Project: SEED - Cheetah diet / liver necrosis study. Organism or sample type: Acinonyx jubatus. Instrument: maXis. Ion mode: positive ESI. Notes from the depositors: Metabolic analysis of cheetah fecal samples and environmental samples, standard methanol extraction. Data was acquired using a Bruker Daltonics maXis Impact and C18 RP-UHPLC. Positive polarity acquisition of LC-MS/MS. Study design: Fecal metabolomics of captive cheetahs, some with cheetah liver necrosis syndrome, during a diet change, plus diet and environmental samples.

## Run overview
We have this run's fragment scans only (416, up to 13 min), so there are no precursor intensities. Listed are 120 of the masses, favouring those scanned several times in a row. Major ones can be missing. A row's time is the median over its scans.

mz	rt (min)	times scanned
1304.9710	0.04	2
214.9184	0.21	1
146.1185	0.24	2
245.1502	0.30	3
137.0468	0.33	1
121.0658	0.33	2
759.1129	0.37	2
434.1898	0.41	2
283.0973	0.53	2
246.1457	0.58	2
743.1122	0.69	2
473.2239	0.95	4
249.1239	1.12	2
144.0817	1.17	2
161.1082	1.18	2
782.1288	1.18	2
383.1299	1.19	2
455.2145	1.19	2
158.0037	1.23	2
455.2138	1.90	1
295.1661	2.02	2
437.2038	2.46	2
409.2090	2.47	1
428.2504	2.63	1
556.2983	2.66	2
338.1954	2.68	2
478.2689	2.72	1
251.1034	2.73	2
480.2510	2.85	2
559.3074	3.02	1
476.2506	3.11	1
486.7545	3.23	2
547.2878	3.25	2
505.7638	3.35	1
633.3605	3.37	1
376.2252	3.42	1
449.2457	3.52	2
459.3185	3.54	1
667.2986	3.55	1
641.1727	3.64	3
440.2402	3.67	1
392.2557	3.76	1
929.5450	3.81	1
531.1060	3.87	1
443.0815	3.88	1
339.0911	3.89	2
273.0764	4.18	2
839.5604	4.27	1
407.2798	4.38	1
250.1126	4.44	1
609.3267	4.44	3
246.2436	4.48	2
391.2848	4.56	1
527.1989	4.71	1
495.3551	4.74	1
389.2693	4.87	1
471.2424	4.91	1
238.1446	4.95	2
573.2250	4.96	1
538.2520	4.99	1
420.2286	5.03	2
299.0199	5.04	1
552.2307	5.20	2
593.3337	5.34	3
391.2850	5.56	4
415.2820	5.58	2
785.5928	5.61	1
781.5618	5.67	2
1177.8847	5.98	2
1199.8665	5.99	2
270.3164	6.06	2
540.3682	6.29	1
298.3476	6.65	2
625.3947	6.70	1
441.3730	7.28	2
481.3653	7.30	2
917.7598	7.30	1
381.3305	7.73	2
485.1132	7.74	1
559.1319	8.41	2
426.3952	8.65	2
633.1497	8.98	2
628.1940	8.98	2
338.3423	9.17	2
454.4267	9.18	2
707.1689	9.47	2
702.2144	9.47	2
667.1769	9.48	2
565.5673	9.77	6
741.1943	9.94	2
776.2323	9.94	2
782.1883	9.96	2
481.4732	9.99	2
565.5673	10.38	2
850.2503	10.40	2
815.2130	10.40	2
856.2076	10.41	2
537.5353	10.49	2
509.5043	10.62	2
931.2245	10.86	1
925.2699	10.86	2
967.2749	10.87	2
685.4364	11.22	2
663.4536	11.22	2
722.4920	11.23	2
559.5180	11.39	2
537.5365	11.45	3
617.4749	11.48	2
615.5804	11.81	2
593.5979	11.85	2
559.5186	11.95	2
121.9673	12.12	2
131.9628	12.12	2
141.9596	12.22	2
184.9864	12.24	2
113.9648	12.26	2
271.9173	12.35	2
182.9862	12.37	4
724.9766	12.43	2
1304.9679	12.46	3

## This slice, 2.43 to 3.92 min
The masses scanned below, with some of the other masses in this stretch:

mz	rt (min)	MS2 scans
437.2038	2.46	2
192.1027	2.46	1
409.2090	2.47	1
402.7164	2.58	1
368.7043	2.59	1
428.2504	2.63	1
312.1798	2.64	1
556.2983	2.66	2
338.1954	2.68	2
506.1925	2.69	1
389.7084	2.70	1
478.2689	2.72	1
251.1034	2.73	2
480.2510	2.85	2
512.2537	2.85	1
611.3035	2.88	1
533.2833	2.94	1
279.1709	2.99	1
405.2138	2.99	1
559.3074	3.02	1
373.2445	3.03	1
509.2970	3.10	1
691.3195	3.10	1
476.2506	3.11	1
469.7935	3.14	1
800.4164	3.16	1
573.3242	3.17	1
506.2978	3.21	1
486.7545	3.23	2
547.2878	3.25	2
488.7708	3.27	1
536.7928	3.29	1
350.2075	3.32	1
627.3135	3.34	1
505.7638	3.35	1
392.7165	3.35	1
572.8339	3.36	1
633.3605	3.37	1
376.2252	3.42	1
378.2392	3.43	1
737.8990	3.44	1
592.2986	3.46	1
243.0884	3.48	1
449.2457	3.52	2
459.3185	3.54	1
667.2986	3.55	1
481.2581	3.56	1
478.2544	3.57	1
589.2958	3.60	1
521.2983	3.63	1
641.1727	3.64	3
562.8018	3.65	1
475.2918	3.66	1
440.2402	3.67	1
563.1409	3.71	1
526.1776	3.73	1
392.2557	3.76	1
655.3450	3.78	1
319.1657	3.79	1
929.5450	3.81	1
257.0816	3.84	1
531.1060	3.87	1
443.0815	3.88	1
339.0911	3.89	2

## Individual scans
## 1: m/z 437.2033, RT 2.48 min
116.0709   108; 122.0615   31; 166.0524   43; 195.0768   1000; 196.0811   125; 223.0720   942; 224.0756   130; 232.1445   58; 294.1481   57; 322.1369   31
Tentative composition C20H29N4O7+. Confidence 0.58.
Assigned peaks:
- m/z 232.1445 C13H18N3O+
- m/z 223.0720 C10H11N2O4+
- m/z 195.0768 C9H11N2O3+
- m/z 116.0709 C5H10NO2+

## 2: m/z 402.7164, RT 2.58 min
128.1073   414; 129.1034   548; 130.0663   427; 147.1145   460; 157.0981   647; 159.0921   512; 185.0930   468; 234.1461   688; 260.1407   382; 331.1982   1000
Fragments with one fitting formula: 159.0921 C10H11N2+, 130.0663 C9H8N+, 129.1034 C6H13N2O+.

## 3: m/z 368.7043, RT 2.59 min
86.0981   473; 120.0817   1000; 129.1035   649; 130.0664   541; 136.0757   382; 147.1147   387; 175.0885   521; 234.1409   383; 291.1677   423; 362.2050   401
Fragments with one fitting formula: 130.0664 C9H8N+, 129.1035 C6H13N2O+, 120.0817 C8H10N+.

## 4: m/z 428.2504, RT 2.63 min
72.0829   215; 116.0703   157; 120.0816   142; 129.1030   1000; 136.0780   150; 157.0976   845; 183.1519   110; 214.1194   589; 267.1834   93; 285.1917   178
Tentatively CC(C)C(NC(=O)CN)C(=O)NCC(=O)NC(C(=O)N1CCCC1C(=O)O)C(C)C or a related isomer (C19H33N5O6, [M+H]+). Confidence 0.59.
Assigned peaks:
- m/z 214.1194 C9H16N3O3+
- m/z 157.0976 C7H13N2O2+
- m/z 129.1030 C6H13N2O+
- m/z 120.0816 C8H10N+

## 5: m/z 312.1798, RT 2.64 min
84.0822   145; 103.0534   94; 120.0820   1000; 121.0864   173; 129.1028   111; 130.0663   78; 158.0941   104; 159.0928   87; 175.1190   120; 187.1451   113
Fragments with one fitting formula: 159.0928 C10H11N2+, 130.0663 C9H8N+, 120.0820 C8H10N+, 84.0822 C5H10N+.

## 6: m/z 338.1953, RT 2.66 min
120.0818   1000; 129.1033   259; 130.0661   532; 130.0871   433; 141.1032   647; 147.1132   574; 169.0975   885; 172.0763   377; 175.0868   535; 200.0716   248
Tentative composition C16H29NNaO5+. This ion alone may not settle the call.

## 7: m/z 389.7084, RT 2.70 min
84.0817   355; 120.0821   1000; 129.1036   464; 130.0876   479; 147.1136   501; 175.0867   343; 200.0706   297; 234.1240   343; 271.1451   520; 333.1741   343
Fragments with one fitting formula: 147.1136 C6H15N2O2+, 130.0876 C6H12NO2+, 129.1036 C6H13N2O+, 120.0821 C8H10N+, 84.0817 C5H10N+.

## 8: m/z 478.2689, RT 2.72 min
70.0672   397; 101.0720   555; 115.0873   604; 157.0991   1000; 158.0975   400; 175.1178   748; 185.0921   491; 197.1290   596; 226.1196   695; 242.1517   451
Fragments with one fitting formula: 158.0975 C11H12N+, 115.0873 C5H11N2O+, 101.0720 C4H9N2O+.

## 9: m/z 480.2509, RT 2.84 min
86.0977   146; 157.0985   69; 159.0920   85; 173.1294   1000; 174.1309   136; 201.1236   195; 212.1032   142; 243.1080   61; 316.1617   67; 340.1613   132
Fragments with one fitting formula: 159.0920 C10H11N2+, 86.0977 C5H12N+.

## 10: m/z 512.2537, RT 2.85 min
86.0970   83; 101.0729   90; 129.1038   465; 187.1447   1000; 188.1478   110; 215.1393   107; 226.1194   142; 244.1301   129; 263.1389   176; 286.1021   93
Fragments with one fitting formula: 129.1038 C6H13N2O+, 86.0970 C5H12N+.

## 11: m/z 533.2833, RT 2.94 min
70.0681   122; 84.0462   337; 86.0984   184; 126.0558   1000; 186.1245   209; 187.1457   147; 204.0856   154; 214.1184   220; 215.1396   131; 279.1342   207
Unknown.

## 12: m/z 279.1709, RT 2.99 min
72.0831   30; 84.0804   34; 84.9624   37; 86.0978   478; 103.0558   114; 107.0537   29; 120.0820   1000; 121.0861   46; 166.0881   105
Tentatively H-Phe-Leu-OH, CC(C)CC(NC(=O)C(N)Cc1ccccc1)C(=O)O or a related isomer (C15H22N2O3, [M+H]+). Confidence 0.54.
Assigned peaks:
- m/z 166.0881 C9H12NO2+
- m/z 120.0820 C8H10N+
- m/z 103.0558 C8H7+
- m/z 86.0978 C5H12N+

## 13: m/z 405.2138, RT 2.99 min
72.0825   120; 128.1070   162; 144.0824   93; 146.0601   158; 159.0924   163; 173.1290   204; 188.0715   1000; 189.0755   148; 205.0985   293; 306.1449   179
Likely CC(C)C(N)C(=O)NC(C(=O)NC(Cc1c[nH]c2ccccc12)C(=O)O)C(C)O or a close isomer (C20H28N4O5, [M+H]+). Confidence 0.73. Class: Polypeptides.
Assigned peaks:
- m/z 306.1449 C15H20N3O4+ (loss of C5H9NO)
- m/z 205.0985 C11H13N2O2+
- m/z 188.0715 C11H10NO2+
- m/z 173.1290 C8H17N2O2+
- m/z 159.0924 C10H11N2+
- m/z 146.0601 C9H8NO+
- m/z 144.0824 C10H10N+
- m/z 128.1070 C7H14NO+

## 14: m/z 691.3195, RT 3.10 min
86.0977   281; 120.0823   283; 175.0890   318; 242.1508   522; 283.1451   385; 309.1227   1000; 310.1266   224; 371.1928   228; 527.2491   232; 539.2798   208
Tentative composition C33H47N4O12+. This scan alone may not settle the call. Confidence 0.69.
Assigned peaks:
- m/z 539.2798 C30H39N2O7+
- m/z 527.2491 C26H39O11+
- m/z 283.1451 C17H19N2O2+
- m/z 242.1508 C11H20N3O3+
- m/z 120.0823 C8H10N+
- m/z 86.0977 C5H12N+

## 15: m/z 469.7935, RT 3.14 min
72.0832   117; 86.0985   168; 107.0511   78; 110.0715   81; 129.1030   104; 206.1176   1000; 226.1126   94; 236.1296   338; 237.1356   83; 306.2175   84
Fragments with one fitting formula: 110.0715 C5H8N3+.

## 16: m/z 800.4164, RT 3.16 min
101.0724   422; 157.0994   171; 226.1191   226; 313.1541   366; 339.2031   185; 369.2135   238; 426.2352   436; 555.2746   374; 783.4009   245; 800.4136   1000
Fragments with one fitting formula: 101.0724 C4H9N2O+.

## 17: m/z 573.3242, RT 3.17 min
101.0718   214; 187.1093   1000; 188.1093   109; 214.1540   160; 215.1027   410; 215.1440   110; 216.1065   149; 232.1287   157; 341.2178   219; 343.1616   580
Ion C25H45N6O9+, likely [M+H]+ of C25H44N6O9; structure open. Confidence 0.88.
Assigned peaks:
- m/z 343.1616 C14H23N4O6+
- m/z 215.1440 C15H19O+
- m/z 188.1093 C12H14NO+
- m/z 187.1093 C8H15N2O3+
- m/z 101.0718 C4H9N2O+
Candidates for C25H44N6O9 [M+H]+, with the chance of each:
- 7% CC(C)CC(NC(=O)C(CCC(N)=O)NC(=O)C(NC(=O)C(N)CC(=O)O)C(C)C)C(=O)NC(C(=O)O)C(C)C (in silico)
- 4% CCC(C)C(NC(=O)C(CCC(N)=O)NC(=O)C(NC(=O)C(N)CC(=O)O)C(C)C)C(=O)NC(C(=O)O)C(C)C (in silico)
- 89% something else

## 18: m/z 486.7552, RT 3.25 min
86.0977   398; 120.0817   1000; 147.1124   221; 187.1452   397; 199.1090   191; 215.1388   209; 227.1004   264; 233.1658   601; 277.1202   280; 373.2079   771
Fragments with one fitting formula: 120.0817 C8H10N+, 86.0977 C5H12N+.

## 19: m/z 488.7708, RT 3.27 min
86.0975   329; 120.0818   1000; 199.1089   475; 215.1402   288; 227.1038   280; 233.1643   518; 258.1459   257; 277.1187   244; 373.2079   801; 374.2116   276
Fragments with one fitting formula: 120.0818 C8H10N+, 86.0975 C5H12N+.

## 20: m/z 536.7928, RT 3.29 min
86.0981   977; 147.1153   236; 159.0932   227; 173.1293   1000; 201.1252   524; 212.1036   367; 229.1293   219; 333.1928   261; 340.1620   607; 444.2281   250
Unknown.

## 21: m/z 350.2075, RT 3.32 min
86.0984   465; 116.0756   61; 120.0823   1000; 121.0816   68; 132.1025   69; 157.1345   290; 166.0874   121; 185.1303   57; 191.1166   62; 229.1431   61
Ion C18H28N3O4+, likely [M+H]+ of C18H27N3O4; structure open. Confidence 0.96.
Assigned peaks:
- m/z 185.1303 C9H17N2O2+
- m/z 166.0874 C9H12NO2+
- m/z 157.1345 C8H17N2O+
- m/z 132.1025 C6H14NO2+
- m/z 120.0823 C8H10N+
Candidates for C18H27N3O4 [M+H]+, with the chance of each:
- 16% Ala-Phe-Leu, CC(C)CC(NC(=O)C(Cc1ccccc1)NC(=O)C(C)N)C(=O)O
- 12% Ala-Phe-Ile, CCC(C)C(NC(=O)C(Cc1ccccc1)NC(=O)C(C)N)C(=O)O
- 72% something else

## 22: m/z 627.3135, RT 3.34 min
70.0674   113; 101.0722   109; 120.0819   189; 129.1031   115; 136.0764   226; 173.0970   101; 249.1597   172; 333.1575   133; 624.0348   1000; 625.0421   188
Fragments with one fitting formula: 120.0819 C8H10N+, 101.0722 C4H9N2O+.

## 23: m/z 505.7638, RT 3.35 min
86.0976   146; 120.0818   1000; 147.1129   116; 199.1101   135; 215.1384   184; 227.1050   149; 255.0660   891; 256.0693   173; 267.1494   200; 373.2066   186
Fragments with one fitting formula: 147.1129 C6H15N2O2+, 120.0818 C8H10N+, 86.0976 C5H12N+.

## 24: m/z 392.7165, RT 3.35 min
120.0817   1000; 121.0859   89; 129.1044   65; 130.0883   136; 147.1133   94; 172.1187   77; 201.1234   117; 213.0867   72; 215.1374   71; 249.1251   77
Fragments with one fitting formula: 147.1133 C6H15N2O2+, 120.0817 C8H10N+.

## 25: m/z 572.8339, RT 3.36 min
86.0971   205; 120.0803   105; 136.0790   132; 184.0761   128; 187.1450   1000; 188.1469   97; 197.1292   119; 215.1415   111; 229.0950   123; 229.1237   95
Fragments with one fitting formula: 86.0971 C5H12N+.

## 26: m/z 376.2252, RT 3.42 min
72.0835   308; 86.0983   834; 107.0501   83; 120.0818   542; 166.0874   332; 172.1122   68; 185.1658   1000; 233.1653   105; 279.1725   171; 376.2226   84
Tentative composition C20H30N3O4+. Confidence 0.69.
Assigned peaks:
- m/z 376.2226 precursor
- m/z 279.1725 C15H23N2O3+ (loss of C5H7NO)
- m/z 233.1653 C14H21N2O+
- m/z 185.1658 C10H21N2O+
- m/z 172.1122 C12H14N+
- m/z 166.0874 C9H12NO2+
- m/z 120.0818 C8H10N+
- m/z 107.0501 C7H7O+

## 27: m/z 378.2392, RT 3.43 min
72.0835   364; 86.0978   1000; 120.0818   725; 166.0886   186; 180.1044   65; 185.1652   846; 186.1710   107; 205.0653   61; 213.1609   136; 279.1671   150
Ion C20H32N3O4+, likely [M+H]+ of C20H31N3O4; structure open. Confidence 1.00.
Assigned peaks:
- m/z 213.1609 C11H21N2O2+
- m/z 205.0653 C15H9O+
- m/z 185.1652 C10H21N2O+
- m/z 120.0818 C8H10N+
- m/z 86.0978 C5H12N+
Candidates for C20H31N3O4 [M+H]+, with the chance of each:
- 19% Val-Leu-Phe, CC(C)CC(NC(=O)C(N)C(C)C)C(=O)NC(Cc1ccccc1)C(=O)O
- 8% Val-Ile-Phe, CCC(C)C(NC(=O)C(N)C(C)C)C(=O)NC(Cc1ccccc1)C(=O)O
- 73% something else

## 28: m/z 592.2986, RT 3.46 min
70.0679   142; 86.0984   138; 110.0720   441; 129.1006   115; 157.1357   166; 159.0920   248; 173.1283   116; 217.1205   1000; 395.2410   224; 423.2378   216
Tentative composition C26H43N5NaO9+. This ion alone may not settle the call. Confidence 0.56.
Assigned peaks:
- m/z 159.0920 C10H11N2+
- m/z 110.0720 C5H8N3+

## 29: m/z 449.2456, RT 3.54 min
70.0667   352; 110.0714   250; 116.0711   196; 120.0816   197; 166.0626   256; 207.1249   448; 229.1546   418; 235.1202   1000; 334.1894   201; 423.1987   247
Reads as magnesium adduct ion (MgC17H37N4O8+). Confidence 0.81.

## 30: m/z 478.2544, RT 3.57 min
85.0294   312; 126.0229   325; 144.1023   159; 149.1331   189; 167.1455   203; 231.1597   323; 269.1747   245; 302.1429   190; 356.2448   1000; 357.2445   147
Fragments with one fitting formula: 149.1331 C11H17+, 85.0294 C4H5O2+.

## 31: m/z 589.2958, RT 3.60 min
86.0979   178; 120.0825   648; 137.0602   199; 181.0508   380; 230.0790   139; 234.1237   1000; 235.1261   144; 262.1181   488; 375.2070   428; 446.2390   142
Fragments with one fitting formula: 120.0825 C8H10N+, 86.0979 C5H12N+.

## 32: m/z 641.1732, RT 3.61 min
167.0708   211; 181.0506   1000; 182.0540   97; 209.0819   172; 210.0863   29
Tentative composition C28H33O17+. Confidence 0.67.
Assigned peaks:
- m/z 209.0819 C11H13O4+
- m/z 181.0506 C9H9O4+
- m/z 167.0708 C9H11O3+

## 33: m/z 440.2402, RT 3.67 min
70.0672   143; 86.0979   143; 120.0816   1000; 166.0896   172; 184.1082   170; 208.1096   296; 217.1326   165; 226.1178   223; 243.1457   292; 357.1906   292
Fragments with one fitting formula: 120.0816 C8H10N+, 86.0979 C5H12N+.

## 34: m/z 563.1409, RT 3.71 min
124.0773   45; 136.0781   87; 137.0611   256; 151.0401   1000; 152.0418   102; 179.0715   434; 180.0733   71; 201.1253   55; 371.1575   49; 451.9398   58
Tentative composition C26H27O14+. Confidence 0.59.
Assigned peaks:
- m/z 179.0715 C10H11O3+
- m/z 151.0401 C8H7O3+
- m/z 137.0611 C8H9O2+

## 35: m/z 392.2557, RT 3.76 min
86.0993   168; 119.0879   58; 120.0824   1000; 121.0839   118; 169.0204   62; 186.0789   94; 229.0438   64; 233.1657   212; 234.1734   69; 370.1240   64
Tentatively Phe-Ile-Leu, CCC(C)C(NC(=O)C(N)Cc1ccccc1)C(=O)NC(CC(C)C)C(=O)O or a related isomer (C21H33N3O4, [M+H]+). Confidence 0.52.
Assigned peaks:
- m/z 233.1657 C14H21N2O+
- m/z 120.0824 C8H10N+

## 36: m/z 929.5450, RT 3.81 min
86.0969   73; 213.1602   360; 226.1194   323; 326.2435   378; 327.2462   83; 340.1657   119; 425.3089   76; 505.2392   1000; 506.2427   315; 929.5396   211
Ion C45H73N10O11+, likely [M+H]+ of C45H72N10O11; structure open. Confidence 0.73.
Assigned peaks:
- m/z 226.1194 C10H16N3O3+
- m/z 213.1602 C11H21N2O2+
- m/z 86.0969 C5H12N+

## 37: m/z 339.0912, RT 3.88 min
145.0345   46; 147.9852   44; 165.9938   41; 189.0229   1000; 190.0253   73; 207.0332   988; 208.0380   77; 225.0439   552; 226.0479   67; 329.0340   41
Reads as siloxane background ion. Confidence 0.95.

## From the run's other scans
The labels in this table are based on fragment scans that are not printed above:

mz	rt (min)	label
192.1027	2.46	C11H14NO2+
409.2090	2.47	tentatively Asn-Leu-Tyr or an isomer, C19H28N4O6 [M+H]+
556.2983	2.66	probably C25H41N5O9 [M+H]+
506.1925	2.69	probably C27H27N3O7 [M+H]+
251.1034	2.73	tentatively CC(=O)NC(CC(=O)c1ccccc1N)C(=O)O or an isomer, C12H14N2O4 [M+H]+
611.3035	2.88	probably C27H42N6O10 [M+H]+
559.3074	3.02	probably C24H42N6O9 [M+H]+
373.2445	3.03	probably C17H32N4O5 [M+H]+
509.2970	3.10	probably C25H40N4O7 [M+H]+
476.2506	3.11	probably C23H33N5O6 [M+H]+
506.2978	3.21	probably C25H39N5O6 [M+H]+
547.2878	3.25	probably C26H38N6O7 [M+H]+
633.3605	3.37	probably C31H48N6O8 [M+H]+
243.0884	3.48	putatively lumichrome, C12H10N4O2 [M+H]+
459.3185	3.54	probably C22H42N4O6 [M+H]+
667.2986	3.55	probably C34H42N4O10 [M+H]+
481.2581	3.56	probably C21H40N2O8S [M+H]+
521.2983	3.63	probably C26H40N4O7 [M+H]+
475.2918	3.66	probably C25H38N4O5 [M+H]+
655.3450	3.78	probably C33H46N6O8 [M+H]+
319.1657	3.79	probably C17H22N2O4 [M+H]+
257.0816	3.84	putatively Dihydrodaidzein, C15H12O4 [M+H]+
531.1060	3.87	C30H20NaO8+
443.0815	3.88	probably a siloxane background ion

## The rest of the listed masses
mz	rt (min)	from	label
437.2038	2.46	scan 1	tentatively C20H29N4O7+
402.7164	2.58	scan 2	unlabelled
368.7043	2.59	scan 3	unlabelled
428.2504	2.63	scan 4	tentatively CC(C)C(NC(=O)CN)C(=O)NCC(=O)NC(C(=O)N1CCCC1C(=O)O)C(C)C or an isomer, C19H33N5O6 [M+H]+
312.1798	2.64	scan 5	unlabelled
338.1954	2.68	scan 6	tentatively C16H29NNaO5+
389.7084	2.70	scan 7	unlabelled
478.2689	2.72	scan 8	unlabelled
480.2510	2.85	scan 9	unlabelled
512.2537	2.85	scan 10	unlabelled
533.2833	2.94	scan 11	unlabelled
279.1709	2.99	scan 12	tentatively H-Phe-Leu-OH or an isomer, C15H22N2O3 [M+H]+
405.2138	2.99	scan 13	likely CC(C)C(N)C(=O)NC(C(=O)NC(Cc1c[nH]c2ccccc12)C(=O)O)C(C)O or an isomer, C20H28N4O5 [M+H]+
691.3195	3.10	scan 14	tentatively C33H47N4O12+
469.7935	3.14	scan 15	unlabelled
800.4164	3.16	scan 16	unlabelled
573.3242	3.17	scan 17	probably C25H44N6O9 [M+H]+
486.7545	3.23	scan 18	unlabelled
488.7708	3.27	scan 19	unlabelled
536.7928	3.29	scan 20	unlabelled
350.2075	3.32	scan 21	probably C18H27N3O4 [M+H]+
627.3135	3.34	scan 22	unlabelled
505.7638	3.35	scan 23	unlabelled
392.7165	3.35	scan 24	unlabelled
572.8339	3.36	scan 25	unlabelled
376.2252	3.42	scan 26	tentatively C20H30N3O4+
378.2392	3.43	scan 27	probably C20H31N3O4 [M+H]+
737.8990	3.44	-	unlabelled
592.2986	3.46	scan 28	tentatively C26H43N5NaO9+
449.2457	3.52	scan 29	probably a magnesium adduct ion
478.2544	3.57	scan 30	unlabelled
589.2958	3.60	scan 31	unlabelled
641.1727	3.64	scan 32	tentatively C28H33O17+
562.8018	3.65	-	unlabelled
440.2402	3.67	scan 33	unlabelled
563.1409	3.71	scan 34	tentatively C26H27O14+
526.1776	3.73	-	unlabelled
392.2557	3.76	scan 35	tentatively Phe-Ile-Leu or an isomer, C21H33N3O4 [M+H]+
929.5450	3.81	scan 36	probably C45H72N10O11 [M+H]+
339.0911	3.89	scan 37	probably a siloxane background ion